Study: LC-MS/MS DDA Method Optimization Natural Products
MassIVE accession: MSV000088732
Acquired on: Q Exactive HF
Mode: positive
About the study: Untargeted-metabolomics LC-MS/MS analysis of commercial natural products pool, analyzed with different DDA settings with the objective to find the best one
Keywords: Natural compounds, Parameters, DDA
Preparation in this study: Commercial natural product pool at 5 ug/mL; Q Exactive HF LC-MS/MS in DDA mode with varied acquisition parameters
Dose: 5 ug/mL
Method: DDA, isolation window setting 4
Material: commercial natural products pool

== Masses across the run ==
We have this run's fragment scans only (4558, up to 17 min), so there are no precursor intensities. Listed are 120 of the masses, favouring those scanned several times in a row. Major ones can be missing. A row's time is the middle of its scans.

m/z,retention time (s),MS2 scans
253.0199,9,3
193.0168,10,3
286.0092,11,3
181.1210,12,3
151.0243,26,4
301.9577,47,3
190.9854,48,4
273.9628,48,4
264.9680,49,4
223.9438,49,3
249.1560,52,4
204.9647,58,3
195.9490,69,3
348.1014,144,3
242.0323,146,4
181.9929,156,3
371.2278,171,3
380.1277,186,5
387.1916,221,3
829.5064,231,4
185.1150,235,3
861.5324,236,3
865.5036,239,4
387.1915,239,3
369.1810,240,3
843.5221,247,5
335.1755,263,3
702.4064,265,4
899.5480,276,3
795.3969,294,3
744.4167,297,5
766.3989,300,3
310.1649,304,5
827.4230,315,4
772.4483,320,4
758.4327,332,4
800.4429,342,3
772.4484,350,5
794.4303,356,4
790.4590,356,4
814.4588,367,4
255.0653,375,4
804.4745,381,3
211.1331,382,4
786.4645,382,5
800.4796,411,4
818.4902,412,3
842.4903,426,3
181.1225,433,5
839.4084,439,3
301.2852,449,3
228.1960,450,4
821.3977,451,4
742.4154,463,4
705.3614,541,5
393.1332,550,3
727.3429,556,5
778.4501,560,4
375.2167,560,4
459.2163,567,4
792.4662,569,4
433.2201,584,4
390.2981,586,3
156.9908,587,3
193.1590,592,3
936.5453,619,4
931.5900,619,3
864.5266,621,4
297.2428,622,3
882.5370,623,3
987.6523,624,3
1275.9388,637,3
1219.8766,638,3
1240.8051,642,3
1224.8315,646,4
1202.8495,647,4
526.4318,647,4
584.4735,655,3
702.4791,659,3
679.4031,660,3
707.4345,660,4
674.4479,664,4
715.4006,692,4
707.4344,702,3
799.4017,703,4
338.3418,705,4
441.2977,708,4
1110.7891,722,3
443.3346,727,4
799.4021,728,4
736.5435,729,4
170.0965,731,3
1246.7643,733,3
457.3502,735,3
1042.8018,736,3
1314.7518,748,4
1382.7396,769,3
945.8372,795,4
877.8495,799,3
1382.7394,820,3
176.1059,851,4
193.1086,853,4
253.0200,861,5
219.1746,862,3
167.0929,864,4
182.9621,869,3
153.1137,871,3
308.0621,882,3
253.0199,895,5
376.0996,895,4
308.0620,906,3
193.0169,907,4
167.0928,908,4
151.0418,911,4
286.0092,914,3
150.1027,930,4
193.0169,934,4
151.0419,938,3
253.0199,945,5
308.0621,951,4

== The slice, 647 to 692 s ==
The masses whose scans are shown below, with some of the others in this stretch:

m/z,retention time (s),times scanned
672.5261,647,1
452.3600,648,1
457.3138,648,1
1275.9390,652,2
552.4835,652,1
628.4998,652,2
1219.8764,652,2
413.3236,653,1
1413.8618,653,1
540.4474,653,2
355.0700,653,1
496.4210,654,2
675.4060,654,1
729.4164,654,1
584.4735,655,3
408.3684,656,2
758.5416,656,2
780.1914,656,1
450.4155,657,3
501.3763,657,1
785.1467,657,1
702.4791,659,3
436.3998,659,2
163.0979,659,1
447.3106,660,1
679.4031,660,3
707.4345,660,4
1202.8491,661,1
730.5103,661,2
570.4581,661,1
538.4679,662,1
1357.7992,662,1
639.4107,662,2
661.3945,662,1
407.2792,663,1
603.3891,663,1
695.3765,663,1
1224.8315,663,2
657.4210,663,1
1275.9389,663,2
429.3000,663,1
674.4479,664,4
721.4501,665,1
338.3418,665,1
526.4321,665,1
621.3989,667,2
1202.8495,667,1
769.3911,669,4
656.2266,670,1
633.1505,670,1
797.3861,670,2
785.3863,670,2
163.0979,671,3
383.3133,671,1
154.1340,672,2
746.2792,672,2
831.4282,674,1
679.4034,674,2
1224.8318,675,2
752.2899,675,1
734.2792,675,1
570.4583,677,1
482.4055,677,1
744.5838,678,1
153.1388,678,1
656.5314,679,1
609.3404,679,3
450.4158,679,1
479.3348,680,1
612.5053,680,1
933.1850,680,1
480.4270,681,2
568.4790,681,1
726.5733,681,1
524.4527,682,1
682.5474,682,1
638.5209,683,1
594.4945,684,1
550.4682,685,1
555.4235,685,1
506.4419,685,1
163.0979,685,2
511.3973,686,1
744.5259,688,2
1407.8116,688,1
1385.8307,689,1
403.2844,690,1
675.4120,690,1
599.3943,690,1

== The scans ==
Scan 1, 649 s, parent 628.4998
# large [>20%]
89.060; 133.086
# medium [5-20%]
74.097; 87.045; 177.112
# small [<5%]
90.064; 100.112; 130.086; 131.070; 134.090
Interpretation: Tentatively CCCCCCCCCCCCCCOCCOCCOCCOCCOCCOCCOCCOCCOCCO or a related isomer (C32H66O10, [M+NH4]+). Confidence 0.65.
Peak formulas, by exact mass: 177.112 C8H17O4+ | 133.086 C6H13O3+ | 89.060 C4H9O2+ | 87.045 C4H7O2+

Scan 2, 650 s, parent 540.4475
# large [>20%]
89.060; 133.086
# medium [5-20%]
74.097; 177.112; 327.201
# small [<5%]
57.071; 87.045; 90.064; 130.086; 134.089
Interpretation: Tentatively CCCCCCCCCCCCCCOCCOCCOCCOCCOCCOCCOCCO or a related isomer (C28H58O8, [M+NH4]+). Confidence 0.60. Likely class: Organooxygen compounds.
Peak formulas, by exact mass: 327.201 C14H31O8+

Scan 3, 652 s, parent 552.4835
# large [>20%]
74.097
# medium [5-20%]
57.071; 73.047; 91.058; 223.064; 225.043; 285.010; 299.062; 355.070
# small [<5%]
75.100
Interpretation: Tentative composition C30H66NO7+. This spectrum alone may not be enough to confirm it. Confidence 0.76.
Peak formulas, by exact mass: 57.071 C4H9+

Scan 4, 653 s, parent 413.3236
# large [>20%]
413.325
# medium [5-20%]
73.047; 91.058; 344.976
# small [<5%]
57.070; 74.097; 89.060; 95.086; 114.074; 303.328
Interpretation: The ion is C22H46NaO5+. Another ion of the same compound would help confirm this.

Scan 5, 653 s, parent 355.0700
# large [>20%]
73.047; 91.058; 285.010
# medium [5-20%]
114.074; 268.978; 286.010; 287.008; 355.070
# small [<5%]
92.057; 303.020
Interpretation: Reads as siloxane background ion. Confidence 0.95.

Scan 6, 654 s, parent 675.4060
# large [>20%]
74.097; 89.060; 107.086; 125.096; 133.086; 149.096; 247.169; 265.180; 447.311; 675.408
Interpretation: Tentative composition C36H60NaO10+. A better scan would help confirm this. Confidence 0.60.
Peak formulas, by exact mass: 675.408 precursor | 447.311 C27H43O5+ | 265.180 C16H25O3+ | 247.169 C16H23O2+ | 149.096 C10H13O+ | 125.096 C8H13O+ | 107.086 C8H11+

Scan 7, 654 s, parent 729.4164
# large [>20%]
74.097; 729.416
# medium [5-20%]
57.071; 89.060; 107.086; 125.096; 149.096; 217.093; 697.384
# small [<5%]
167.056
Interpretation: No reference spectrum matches. Formula: undetermined. Small ions: 149.096 C10H13O+, 125.096 C8H13O+, 107.086 C8H11+, 89.060 C4H9O2+.

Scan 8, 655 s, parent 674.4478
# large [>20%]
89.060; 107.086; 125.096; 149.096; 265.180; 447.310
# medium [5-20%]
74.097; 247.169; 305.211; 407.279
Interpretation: Tentatively Monensin B, COC(C(C)C(=O)O)C(C)C1OC2(CCC(C)(C3CCC(C)(C4OC(C5OC(O)(CO)C(C)CC5C)CC4C)O3)O2)CC(O)C1C or a related isomer (C35H60O11, [M+NH4]+). Confidence 0.52. Likely class: Fatty Acyls.
Ranked candidates for C35H60O11 [M+NH4]+: Monensin B, COC(C(C)C(=O)O)C(C)C1OC2(CCC(C)(C3CCC(C)(C4OC(C5OC(O)(CO)C(C)CC5C)CC4C)O3)O2)CC(O)C1C (42%) | CCC1(C2OC(C3OC(O)(CO)C(C)CC3C)CC2C)CCC(C2(C)CCC3(CC(O)C(C)C(C(C)C(O)C(C)C(=O)O)O3)O2)O1 (5%) | none of these (53%)
Peak formulas, by exact mass: 407.279 C24H39O5+ | 305.211 C19H29O3+ | 265.180 C16H25O3+ | 247.169 C16H23O2+ | 149.096 C10H13O+ | 125.096 C8H13O+ | 107.086 C8H11+ | 89.060 C4H9O2+

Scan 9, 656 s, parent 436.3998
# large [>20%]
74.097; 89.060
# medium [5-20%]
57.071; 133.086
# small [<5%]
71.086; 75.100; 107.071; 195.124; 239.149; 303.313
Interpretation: Tentative composition C24H54NO5+. Confidence 0.87. Likely class: Organooxygen compounds.
Peak formulas, by exact mass: 57.071 C4H9+

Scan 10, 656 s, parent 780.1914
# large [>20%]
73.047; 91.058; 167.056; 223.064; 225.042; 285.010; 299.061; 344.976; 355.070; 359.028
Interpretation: Reads as siloxane background ion. Confidence 0.95.

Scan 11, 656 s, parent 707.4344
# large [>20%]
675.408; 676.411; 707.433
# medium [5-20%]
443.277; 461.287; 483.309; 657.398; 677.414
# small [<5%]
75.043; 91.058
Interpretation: Tentatively CCC1(C2OC(C3OC(CO)(OC)C(C)CC3C)CC2C)CCC(C2(C)CCC3(CC(O)C(C)C(C(C)C(OC)C(C)C(=O)O)O3)O2)O1 or a related isomer (C37H64O11, [M+Na]+). Confidence 0.52.
Ranked candidates for C37H64O11 [M+Na]+: CCC1(C2OC(C3OC(CO)(OC)C(C)CC3C)CC2C)CCC(C2(C)CCC3(CC(O)C(C)C(C(C)C(OC)C(C)C(=O)O)O3)O2)O1 (19%) | CCC1(C2OC(C3OC(O)(CO)C(C)CC3C)CC2C)CCC(C2(C)CCC3(CC(O)C(C)C(C(C)C(OC)C(C)C(=O)OC)O3)O2)O1 (16%) | Kijimicin, CCC(O)C1(C)CC(C)C(O)(C2CC(C)C(C3(C)CCC(C4CCC5(O4)OC(C(C)C(OC)C(C)C(=O)O)C(C)C(OC)C5C)O3)O2)O1 (7%) | CCC1(C2CCC(CC)(C3OC(C4OC(O)(CO)C(C)CC4C)CC3C)O2)CCC2(CC(O)C(C)C(C(C)C(OC)C(C)C(=O)O)O2)O1 (4%) | none of these (54%)
Peak formulas, by exact mass: 707.433 precursor | 675.408 C36H60NaO10+ (CH4O lost) | 483.309 C28H44NaO5+ | 461.287 C25H42NaO6+ | 443.277 C25H40NaO5+ | 75.043 C3H7O2+

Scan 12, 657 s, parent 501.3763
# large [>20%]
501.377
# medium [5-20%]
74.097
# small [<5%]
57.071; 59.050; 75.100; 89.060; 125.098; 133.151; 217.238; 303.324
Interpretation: The ion is C26H54NaO7+. Another ion of the same compound would help confirm this.

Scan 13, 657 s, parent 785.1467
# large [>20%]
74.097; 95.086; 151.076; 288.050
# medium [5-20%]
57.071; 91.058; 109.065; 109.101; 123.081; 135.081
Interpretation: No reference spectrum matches. Formula: undetermined. Small ions: 151.076 C9H11O2+, 135.081 C9H11O+, 123.081 C8H11O+, 109.101 C8H13+, 109.065 C7H9O+, 95.086 C7H11+.

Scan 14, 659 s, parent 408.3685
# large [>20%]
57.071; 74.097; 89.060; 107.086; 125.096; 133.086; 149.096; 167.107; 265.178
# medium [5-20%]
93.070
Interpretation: Tentative composition C22H50NO5+. Confidence 0.77.
Peak formulas, by exact mass: 167.107 C10H15O2+ | 149.096 C10H13O+ | 125.096 C8H13O+ | 107.086 C8H11+ | 93.070 C7H9+ | 57.071 C4H9+

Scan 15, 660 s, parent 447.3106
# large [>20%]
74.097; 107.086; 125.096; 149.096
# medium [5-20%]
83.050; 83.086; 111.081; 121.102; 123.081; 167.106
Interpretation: Tentative composition C27H43O5+. Confidence 0.74.
Peak formulas, by exact mass: 167.106 C10H15O2+ | 149.096 C10H13O+ | 125.096 C8H13O+ | 123.081 C8H11O+ | 121.102 C9H13+ | 111.081 C7H11O+ | 107.086 C8H11+ | 83.086 C6H11+ | 83.050 C5H7O+

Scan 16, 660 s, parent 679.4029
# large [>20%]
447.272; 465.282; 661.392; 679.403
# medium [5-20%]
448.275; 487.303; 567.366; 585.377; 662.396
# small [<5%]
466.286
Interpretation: Appears at about the same time as scan 8, and the two masses fit one molecule, C35H60O11, as [M+NH4]+ there and [M+Na]+ here. Tentatively Monensin B, COC(C(C)C(=O)O)C(C)C1OC2(CCC(C)(C3CCC(C)(C4OC(C5OC(O)(CO)C(C)CC5C)CC4C)O3)O2)CC(O)C1C or a related isomer (C35H60O11, [M+Na]+). Confidence 0.52.
Ranked candidates for C35H60O11 [M+Na]+: Monensin B, COC(C(C)C(=O)O)C(C)C1OC2(CCC(C)(C3CCC(C)(C4OC(C5OC(O)(CO)C(C)CC5C)CC4C)O3)O2)CC(O)C1C (43%) | none of these (57%)
Peak formulas, by exact mass: 679.403 precursor | 661.392 C35H58NaO10+ (H2O lost) | 585.377 C33H54NaO7+ (C2H6O4 lost) | 487.303 C27H44NaO6+ (C8H16O5 lost) | 465.282 C24H42NaO7+ | 447.272 C24H40NaO6+

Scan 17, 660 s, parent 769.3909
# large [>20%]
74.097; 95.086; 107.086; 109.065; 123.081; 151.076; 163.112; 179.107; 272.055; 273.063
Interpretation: Ion C41H57N2O12+, likely [M+H]+ of C41H56N2O12; structure open. Confidence 0.86.
Ranked candidates for C41H56N2O12 [M+H]+: CCN(CC)C(=O)COc1cc2c(O)c3c(O)c(C)c4c(c13)C(=O)C(C)(OC=CC(OC)C(C)C(O)C(C)C(O)C(C)C(O)C(C)C=CC=C(C)C(=O)N2)O4 (29%) | CCCNCc1c2c(O)c3c(O)c(C)c4c(c3c1O)C(=O)C(C)(OC=CC(OC)C(C)C(OC(C)=O)C(C)C(O)C(C)C(O)C(C)C=CC=C(C)C(=O)N2)O4 (7%) | none of these (64%)
Peak formulas, by exact mass: 273.063 C14H11NO5+• | 272.055 C14H10NO5+ | 179.107 C11H15O2+ | 163.112 C11H15O+ | 151.076 C9H11O2+ | 123.081 C8H11O+ | 109.065 C7H9O+ | 107.086 C8H11+ | 95.086 C7H11+ | 74.097 C4H12N+

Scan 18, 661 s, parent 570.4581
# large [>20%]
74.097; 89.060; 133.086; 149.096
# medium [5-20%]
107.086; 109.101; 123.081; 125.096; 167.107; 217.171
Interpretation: Tentative composition C29H64NO9+. A better scan would help confirm this. Confidence 0.80.
Peak formulas, by exact mass: 167.107 C10H15O2+ | 149.096 C10H13O+ | 133.086 C6H13O3+ | 125.096 C8H13O+ | 123.081 C8H11O+ | 109.101 C8H13+ | 107.086 C8H11+ | 89.060 C4H9O2+

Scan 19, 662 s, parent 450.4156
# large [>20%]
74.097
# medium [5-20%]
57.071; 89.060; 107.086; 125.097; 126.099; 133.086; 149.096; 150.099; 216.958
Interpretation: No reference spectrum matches. Formula: undetermined. Small ions: 149.096 C10H13O+, 133.086 C6H13O3+, 125.097 C8H13O+, 107.086 C8H11+, 89.060 C4H9O2+.

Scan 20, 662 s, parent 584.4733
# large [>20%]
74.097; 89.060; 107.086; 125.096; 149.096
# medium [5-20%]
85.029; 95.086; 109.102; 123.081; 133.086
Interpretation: The ion is C30H66NO9+. A better scan would help confirm this. Confidence 0.96.
Peak formulas, by exact mass: 149.096 C10H13O+ | 133.086 C6H13O3+ | 125.096 C8H13O+ | 123.081 C8H11O+ | 109.102 C8H13+ | 107.086 C8H11+ | 95.086 C7H11+ | 89.060 C4H9O2+ | 85.029 C4H5O2+

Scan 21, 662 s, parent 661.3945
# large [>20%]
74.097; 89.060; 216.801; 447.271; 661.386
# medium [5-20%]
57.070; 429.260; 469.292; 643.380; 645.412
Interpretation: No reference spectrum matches. Formula: undetermined.

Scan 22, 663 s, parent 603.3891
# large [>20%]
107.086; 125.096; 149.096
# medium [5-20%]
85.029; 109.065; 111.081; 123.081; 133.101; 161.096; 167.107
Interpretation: Tentative composition C35H55O8+. Confidence 0.78.
Peak formulas, by exact mass: 167.107 C10H15O2+ | 161.096 C11H13O+ | 149.096 C10H13O+ | 133.101 C10H13+ | 125.096 C8H13O+ | 123.081 C8H11O+ | 111.081 C7H11O+ | 109.065 C7H9O+ | 107.086 C8H11+ | 85.029 C4H5O2+

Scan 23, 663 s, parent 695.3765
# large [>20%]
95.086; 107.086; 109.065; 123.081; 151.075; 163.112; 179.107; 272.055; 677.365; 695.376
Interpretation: Elutes with scan 8, and the two masses fit one molecule, C35H60O11, as [M+NH4]+ there and [M+K]+ here. Tentatively Monensin B, COC(C(C)C(=O)O)C(C)C1OC2(CCC(C)(C3CCC(C)(C4OC(C5OC(O)(CO)C(C)CC5C)CC4C)O3)O2)CC(O)C1C or a related isomer (C35H60O11, [M+K]+). Another ion of the same compound would help confirm this. Confidence 0.50.
Peak formulas, by exact mass: 695.376 precursor | 179.107 C11H15O2+ | 163.112 C11H15O+ | 151.075 C9H11O2+ | 123.081 C8H11O+ | 109.065 C7H9O+ | 107.086 C8H11+ | 95.086 C7H11+

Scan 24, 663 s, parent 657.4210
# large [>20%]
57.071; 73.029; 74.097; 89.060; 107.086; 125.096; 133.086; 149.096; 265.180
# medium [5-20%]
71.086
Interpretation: Appears at about the same time as scan 8, and together they fit one molecule, C35H60O11, as [M+NH4]+ there and [M+H]+ here. The ion is then C35H61O11+.
Peak formulas, by exact mass: 265.180 C16H25O3+ | 149.096 C10H13O+ | 133.086 C6H13O3+ | 125.096 C8H13O+ | 107.086 C8H11+ | 89.060 C4H9O2+ | 73.029 C3H5O2+ | 71.086 C5H11+ | 57.071 C4H9+

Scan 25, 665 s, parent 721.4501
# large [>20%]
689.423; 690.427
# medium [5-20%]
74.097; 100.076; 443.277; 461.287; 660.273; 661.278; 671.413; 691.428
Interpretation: Tentative composition C38H66NaO11+. Confidence 0.70.
Peak formulas, by exact mass: 689.423 C37H62NaO10+ (CH4O lost) | 461.287 C25H42NaO6+ | 443.277 C25H40NaO5+

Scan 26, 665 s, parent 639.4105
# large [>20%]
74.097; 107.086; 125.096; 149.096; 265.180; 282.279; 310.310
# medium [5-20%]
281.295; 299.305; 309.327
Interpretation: Elutes with scan 8, and together they fit one molecule, C35H60O11, as [M+NH4]+ there and [M+H-H2O]+ here. That would make the ion C35H59O10+.

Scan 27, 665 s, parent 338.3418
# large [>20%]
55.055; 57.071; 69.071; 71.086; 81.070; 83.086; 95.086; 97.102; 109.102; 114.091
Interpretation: Ion C22H44NO+, likely [M+H]+ of C22H43NO; structure open. Confidence 0.92.
Peak formulas, by exact mass: 114.091 C6H12NO+ | 109.102 C8H13+ | 97.102 C7H13+ | 95.086 C7H11+ | 83.086 C6H11+ | 81.070 C6H9+ | 71.086 C5H11+ | 69.071 C5H9+ | 57.071 C4H9+ | 55.055 C4H7+

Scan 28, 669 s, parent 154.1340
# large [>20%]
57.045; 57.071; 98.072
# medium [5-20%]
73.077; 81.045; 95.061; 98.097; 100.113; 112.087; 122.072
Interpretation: Ion C8H16N3+, likely [M+H]+ of C8H15N3; structure open. Confidence 0.90.
Peak formulas, by exact mass: 112.087 C5H10N3+ (C3H6 lost) | 100.113 C6H14N+ (C2H2N2 lost) | 98.097 C6H12N+ (C2H4N2 lost) | 98.072 C4H8N3+ (C4H8 lost) | 95.061 C5H7N2+ (C3H9N lost) | 81.045 C4H5N2+ (C4H11N lost) | 73.077 C3H9N2+ (C5H7N lost) | 57.071 C4H9+ (C4H7N3 lost) | 57.045 C2H5N2+ (C6H11N lost)

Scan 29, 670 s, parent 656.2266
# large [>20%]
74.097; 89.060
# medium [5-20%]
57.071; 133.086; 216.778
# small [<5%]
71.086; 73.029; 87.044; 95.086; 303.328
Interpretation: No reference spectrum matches. Formula: undetermined. Small ions: 133.086 C6H13O3+, 89.060 C4H9O2+. Possible markers: 89.060 (polyethylene glycol unit).

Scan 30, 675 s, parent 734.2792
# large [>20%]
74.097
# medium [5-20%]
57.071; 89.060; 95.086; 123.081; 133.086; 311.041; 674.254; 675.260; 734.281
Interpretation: Tentative composition C37H45NNaO13+. Another ion of the same compound would help confirm this. Confidence 0.83.
Peak formulas, by exact mass: 734.281 precursor | 311.041 C13H11O9+ | 133.086 C6H13O3+ | 123.081 C8H11O+ | 95.086 C7H11+ | 89.060 C4H9O2+ | 74.097 C4H12N+ | 57.071 C4H9+

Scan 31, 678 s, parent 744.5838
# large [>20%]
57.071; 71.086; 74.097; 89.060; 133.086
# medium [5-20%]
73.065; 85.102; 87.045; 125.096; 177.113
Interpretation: The ion is C38H82NO12+. Confidence 0.92. Likely class: Organooxygen compounds.
Peak formulas, by exact mass: 177.113 C8H17O4+ | 133.086 C6H13O3+ | 125.096 C8H13O+ | 89.060 C4H9O2+ | 87.045 C4H7O2+ | 85.102 C6H13+ | 73.065 C4H9O+ | 71.086 C5H11+ | 57.071 C4H9+

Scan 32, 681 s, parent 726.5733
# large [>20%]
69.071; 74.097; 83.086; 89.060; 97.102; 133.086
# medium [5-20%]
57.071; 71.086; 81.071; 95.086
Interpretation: The ion is C38H80NO11+. Confidence 0.99.
Peak formulas, by exact mass: 97.102 C7H13+ | 95.086 C7H11+ | 83.086 C6H11+ | 81.071 C6H9+ | 71.086 C5H11+ | 69.071 C5H9+ | 57.071 C4H9+

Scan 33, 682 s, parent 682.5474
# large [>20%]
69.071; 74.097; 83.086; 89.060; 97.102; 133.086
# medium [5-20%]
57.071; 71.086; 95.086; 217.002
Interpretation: The ion is C36H76NO10+. Confidence 0.91.
Peak formulas, by exact mass: 97.102 C7H13+ | 95.086 C7H11+ | 83.086 C6H11+ | 71.086 C5H11+ | 69.071 C5H9+ | 57.071 C4H9+

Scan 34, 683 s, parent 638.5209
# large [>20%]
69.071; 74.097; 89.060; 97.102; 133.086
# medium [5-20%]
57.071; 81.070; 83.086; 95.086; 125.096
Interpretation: The ion is C34H72NO9+. Confidence 0.98.
Peak formulas, by exact mass: 125.096 C8H13O+ | 97.102 C7H13+ | 95.086 C7H11+ | 83.086 C6H11+ | 81.070 C6H9+ | 69.071 C5H9+ | 57.071 C4H9+

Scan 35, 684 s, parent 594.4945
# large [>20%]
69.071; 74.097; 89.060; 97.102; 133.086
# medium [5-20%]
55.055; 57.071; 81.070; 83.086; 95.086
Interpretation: The ion is C32H68NO8+. Confidence 0.91.
Peak formulas, by exact mass: 97.102 C7H13+ | 95.086 C7H11+ | 83.086 C6H11+ | 81.070 C6H9+ | 69.071 C5H9+ | 57.071 C4H9+ | 55.055 C4H7+

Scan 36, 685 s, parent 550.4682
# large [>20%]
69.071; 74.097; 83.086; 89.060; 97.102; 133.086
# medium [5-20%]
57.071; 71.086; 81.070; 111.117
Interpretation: The ion is C30H64NO7+. Confidence 0.95.
Peak formulas, by exact mass: 111.117 C8H15+ | 97.102 C7H13+ | 83.086 C6H11+ | 81.070 C6H9+ | 71.086 C5H11+ | 69.071 C5H9+ | 57.071 C4H9+

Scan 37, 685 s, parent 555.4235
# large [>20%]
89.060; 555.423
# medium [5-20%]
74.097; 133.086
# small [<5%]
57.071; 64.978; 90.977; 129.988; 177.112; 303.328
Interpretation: Tentatively CCCCCCCCC=CCCCCCCCCOCCOCCOCCOCCOCCOCCO or a related isomer (C30H60O7, [M+Na]+). Confidence 0.58. Likely class: Organooxygen compounds. Another ion of the same compound would help confirm this.
Peak formulas, by exact mass: 555.423 precursor | 57.071 C4H9+

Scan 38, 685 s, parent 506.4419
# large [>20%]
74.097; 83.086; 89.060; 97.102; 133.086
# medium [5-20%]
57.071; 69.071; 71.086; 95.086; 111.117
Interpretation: The ion is C28H60NO6+. Confidence 1.00. Likely class: Organooxygen compounds.
Peak formulas, by exact mass: 111.117 C8H15+ | 97.102 C7H13+ | 95.086 C7H11+ | 83.086 C6H11+ | 71.086 C5H11+ | 69.071 C5H9+ | 57.071 C4H9+

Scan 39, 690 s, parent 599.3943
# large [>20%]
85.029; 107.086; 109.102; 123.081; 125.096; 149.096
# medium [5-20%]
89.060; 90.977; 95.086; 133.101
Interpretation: The ion is C36H55O7+. Confidence 0.98.
Peak formulas, by exact mass: 149.096 C10H13O+ | 133.101 C10H13+ | 125.096 C8H13O+ | 123.081 C8H11O+ | 109.102 C8H13+ | 107.086 C8H11+ | 95.086 C7H11+ | 85.029 C4H5O2+

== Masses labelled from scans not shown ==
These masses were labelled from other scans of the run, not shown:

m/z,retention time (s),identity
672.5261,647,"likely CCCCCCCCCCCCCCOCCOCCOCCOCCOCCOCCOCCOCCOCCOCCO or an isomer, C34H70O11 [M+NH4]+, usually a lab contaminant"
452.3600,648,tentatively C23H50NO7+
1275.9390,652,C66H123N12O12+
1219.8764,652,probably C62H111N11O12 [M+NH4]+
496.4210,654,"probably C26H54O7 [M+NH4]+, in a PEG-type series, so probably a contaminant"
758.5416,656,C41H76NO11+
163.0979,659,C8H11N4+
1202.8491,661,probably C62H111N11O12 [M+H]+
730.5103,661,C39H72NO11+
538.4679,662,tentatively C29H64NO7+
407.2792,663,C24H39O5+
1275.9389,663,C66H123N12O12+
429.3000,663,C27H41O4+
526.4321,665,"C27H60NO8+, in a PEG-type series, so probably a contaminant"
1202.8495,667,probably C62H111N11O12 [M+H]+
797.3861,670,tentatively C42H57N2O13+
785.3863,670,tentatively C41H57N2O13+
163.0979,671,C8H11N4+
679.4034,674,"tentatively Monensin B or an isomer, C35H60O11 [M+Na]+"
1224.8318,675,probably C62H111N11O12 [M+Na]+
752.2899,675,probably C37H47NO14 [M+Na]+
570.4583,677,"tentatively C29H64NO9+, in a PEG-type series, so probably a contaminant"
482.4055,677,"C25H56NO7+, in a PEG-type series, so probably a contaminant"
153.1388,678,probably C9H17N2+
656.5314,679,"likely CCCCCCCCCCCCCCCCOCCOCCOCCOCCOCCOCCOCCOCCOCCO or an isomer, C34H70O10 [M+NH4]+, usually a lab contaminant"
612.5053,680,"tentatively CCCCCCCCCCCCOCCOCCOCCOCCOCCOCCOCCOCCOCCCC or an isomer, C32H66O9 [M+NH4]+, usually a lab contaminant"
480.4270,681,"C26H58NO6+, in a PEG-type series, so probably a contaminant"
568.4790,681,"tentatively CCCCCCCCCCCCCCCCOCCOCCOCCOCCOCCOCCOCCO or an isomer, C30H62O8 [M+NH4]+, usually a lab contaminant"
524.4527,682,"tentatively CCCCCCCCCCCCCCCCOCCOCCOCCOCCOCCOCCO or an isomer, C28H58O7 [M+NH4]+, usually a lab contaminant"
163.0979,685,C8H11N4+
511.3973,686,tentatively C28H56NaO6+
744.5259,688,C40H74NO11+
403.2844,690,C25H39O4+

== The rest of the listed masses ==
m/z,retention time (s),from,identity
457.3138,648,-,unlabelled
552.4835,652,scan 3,tentatively C30H66NO7+
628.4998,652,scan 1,"tentatively CCCCCCCCCCCCCCOCCOCCOCCOCCOCCOCCOCCOCCOCCO or an isomer, C32H66O10 [M+NH4]+, usually a lab contaminant"
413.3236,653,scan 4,probably C22H46NaO5+
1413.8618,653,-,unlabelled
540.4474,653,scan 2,"tentatively CCCCCCCCCCCCCCOCCOCCOCCOCCOCCOCCOCCO or an isomer, C28H58O8 [M+NH4]+, usually a lab contaminant"
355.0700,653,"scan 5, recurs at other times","probably a siloxane background ion (perhaps background, or a peak's tail)"
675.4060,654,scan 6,tentatively C36H60NaO10+
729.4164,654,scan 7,unlabelled
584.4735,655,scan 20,"probably C30H66NO9+, in a PEG-type series, so probably a contaminant"
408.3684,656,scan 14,tentatively C22H50NO5+
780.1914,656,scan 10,probably a siloxane background ion
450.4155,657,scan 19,unlabelled
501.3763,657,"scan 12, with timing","probably [M+Na]+ of the molecule that gives 496.4210 (C26H54O7), in a PEG-type series, so probably a contaminant"
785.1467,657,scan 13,unlabelled
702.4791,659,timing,probably [M+NH4]+ of the molecule that gives 707.4345 (C37H64O11)
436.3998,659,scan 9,"tentatively C24H54NO5+, in a PEG-type series, so probably a contaminant"
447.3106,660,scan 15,tentatively C27H43O5+
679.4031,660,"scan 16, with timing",probably [M+Na]+ of the molecule that gives 674.4479 (tentatively Monensin B or an isomer)
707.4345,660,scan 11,"tentatively CCC1(C2OC(C3OC(CO)(OC)C(C)CC3C)CC2C)CCC(C2(C)CCC3(CC(O)C(C)C(C(C)C(OC)C(C)C(=O)O)O3)O2)O1 or an isomer, C37H64O11 [M+Na]+"
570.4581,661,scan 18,"tentatively C29H64NO9+, in a PEG-type series, so probably a contaminant"
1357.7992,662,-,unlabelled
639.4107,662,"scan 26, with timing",probably [M+H-H2O]+ of the molecule that gives 674.4479 (tentatively Monensin B or an isomer)
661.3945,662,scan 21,unlabelled
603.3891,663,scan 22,tentatively C35H55O8+
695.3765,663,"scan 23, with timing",probably [M+K]+ of the molecule that gives 674.4479 (tentatively Monensin B or an isomer)
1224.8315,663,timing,probably [M+Na]+ of the molecule that gives 1202.8491 (C62H111N11O12)
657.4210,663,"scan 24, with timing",probably [M+H]+ of the molecule that gives 674.4479 (tentatively Monensin B or an isomer)
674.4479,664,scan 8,"tentatively Monensin B or an isomer, C35H60O11 [M+NH4]+"
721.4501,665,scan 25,tentatively C38H66NaO11+
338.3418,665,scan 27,probably C22H43NO [M+H]+
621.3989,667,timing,probably [M+H-2H2O]+ of the molecule that gives 674.4479 (tentatively Monensin B or an isomer)
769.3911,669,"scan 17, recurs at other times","probably C41H56N2O12 [M+H]+ (perhaps background, or a peak's tail)"
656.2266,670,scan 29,unlabelled
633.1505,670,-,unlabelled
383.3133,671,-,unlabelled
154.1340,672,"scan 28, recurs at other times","probably C8H15N3 [M+H]+ (perhaps background, or a peak's tail)"
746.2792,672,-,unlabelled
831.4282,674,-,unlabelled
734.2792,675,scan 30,tentatively C37H45NNaO13+
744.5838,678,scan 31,"C38H82NO12+, in a PEG-type series, so probably a contaminant"
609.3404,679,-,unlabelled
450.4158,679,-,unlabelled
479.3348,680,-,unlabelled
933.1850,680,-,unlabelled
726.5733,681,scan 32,"C38H80NO11+, in a PEG-type series, so probably a contaminant"
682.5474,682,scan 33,"C36H76NO10+, in a PEG-type series, so probably a contaminant"
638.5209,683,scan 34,"C34H72NO9+, in a PEG-type series, so probably a contaminant"
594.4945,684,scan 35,"C32H68NO8+, in a PEG-type series, so probably a contaminant"
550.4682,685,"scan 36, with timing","probably [M+NH4]+ of the molecule that gives 555.4235 (tentatively CCCCCCCCC=CCCCCCCCCOCCOCCOCCOCCOCCOCCO or an isomer), usually a lab contaminant"
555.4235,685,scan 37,"tentatively CCCCCCCCC=CCCCCCCCCOCCOCCOCCOCCOCCOCCO or an isomer, C30H60O7 [M+Na]+, usually a lab contaminant"
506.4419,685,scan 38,"C28H60NO6+, in a PEG-type series, so probably a contaminant"
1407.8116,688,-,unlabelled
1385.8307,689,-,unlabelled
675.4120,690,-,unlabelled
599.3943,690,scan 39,C36H55O7+

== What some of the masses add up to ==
- At 654 s, 2 masses probably come from one molecule, C26H54O7, in a PEG-type series, so probably a contaminant: 496.4210 [M+NH4]+ and 501.3763 [M+Na]+.
- At 660 s, 2 masses probably come from one molecule, tentatively CCC1(C2OC(C3OC(CO)(OC)C(C)CC3C)CC2C)CCC(C2(C)CCC3(CC(O)C(C)C(C(C)C(OC)C(C)C(=O)O)O3)O2)O1 or an isomer (C37H64O11): 707.4345 [M+Na]+ and 702.4791 [M+NH4]+.
- At 661 s, 2 masses probably come from one molecule, C62H111N11O12: 1202.8491 [M+H]+ and 1224.8315 [M+Na]+.
- At 664 s, 6 masses probably come from one molecule, tentatively Monensin B or an isomer (C35H60O11): 674.4479 [M+NH4]+, 657.4210 [M+H]+, 679.4031 [M+Na]+, 695.3765 [M+K]+, 639.4107 [M+H-H2O]+ and 621.3989 [M+H-2H2O]+.
- At 685 s, 2 masses probably come from one molecule, tentatively CCCCCCCCC=CCCCCCCCCOCCOCCOCCOCCOCCOCCO or an isomer (C30H60O7), usually a lab contaminant: 555.4235 [M+Na]+ and 550.4682 [M+NH4]+.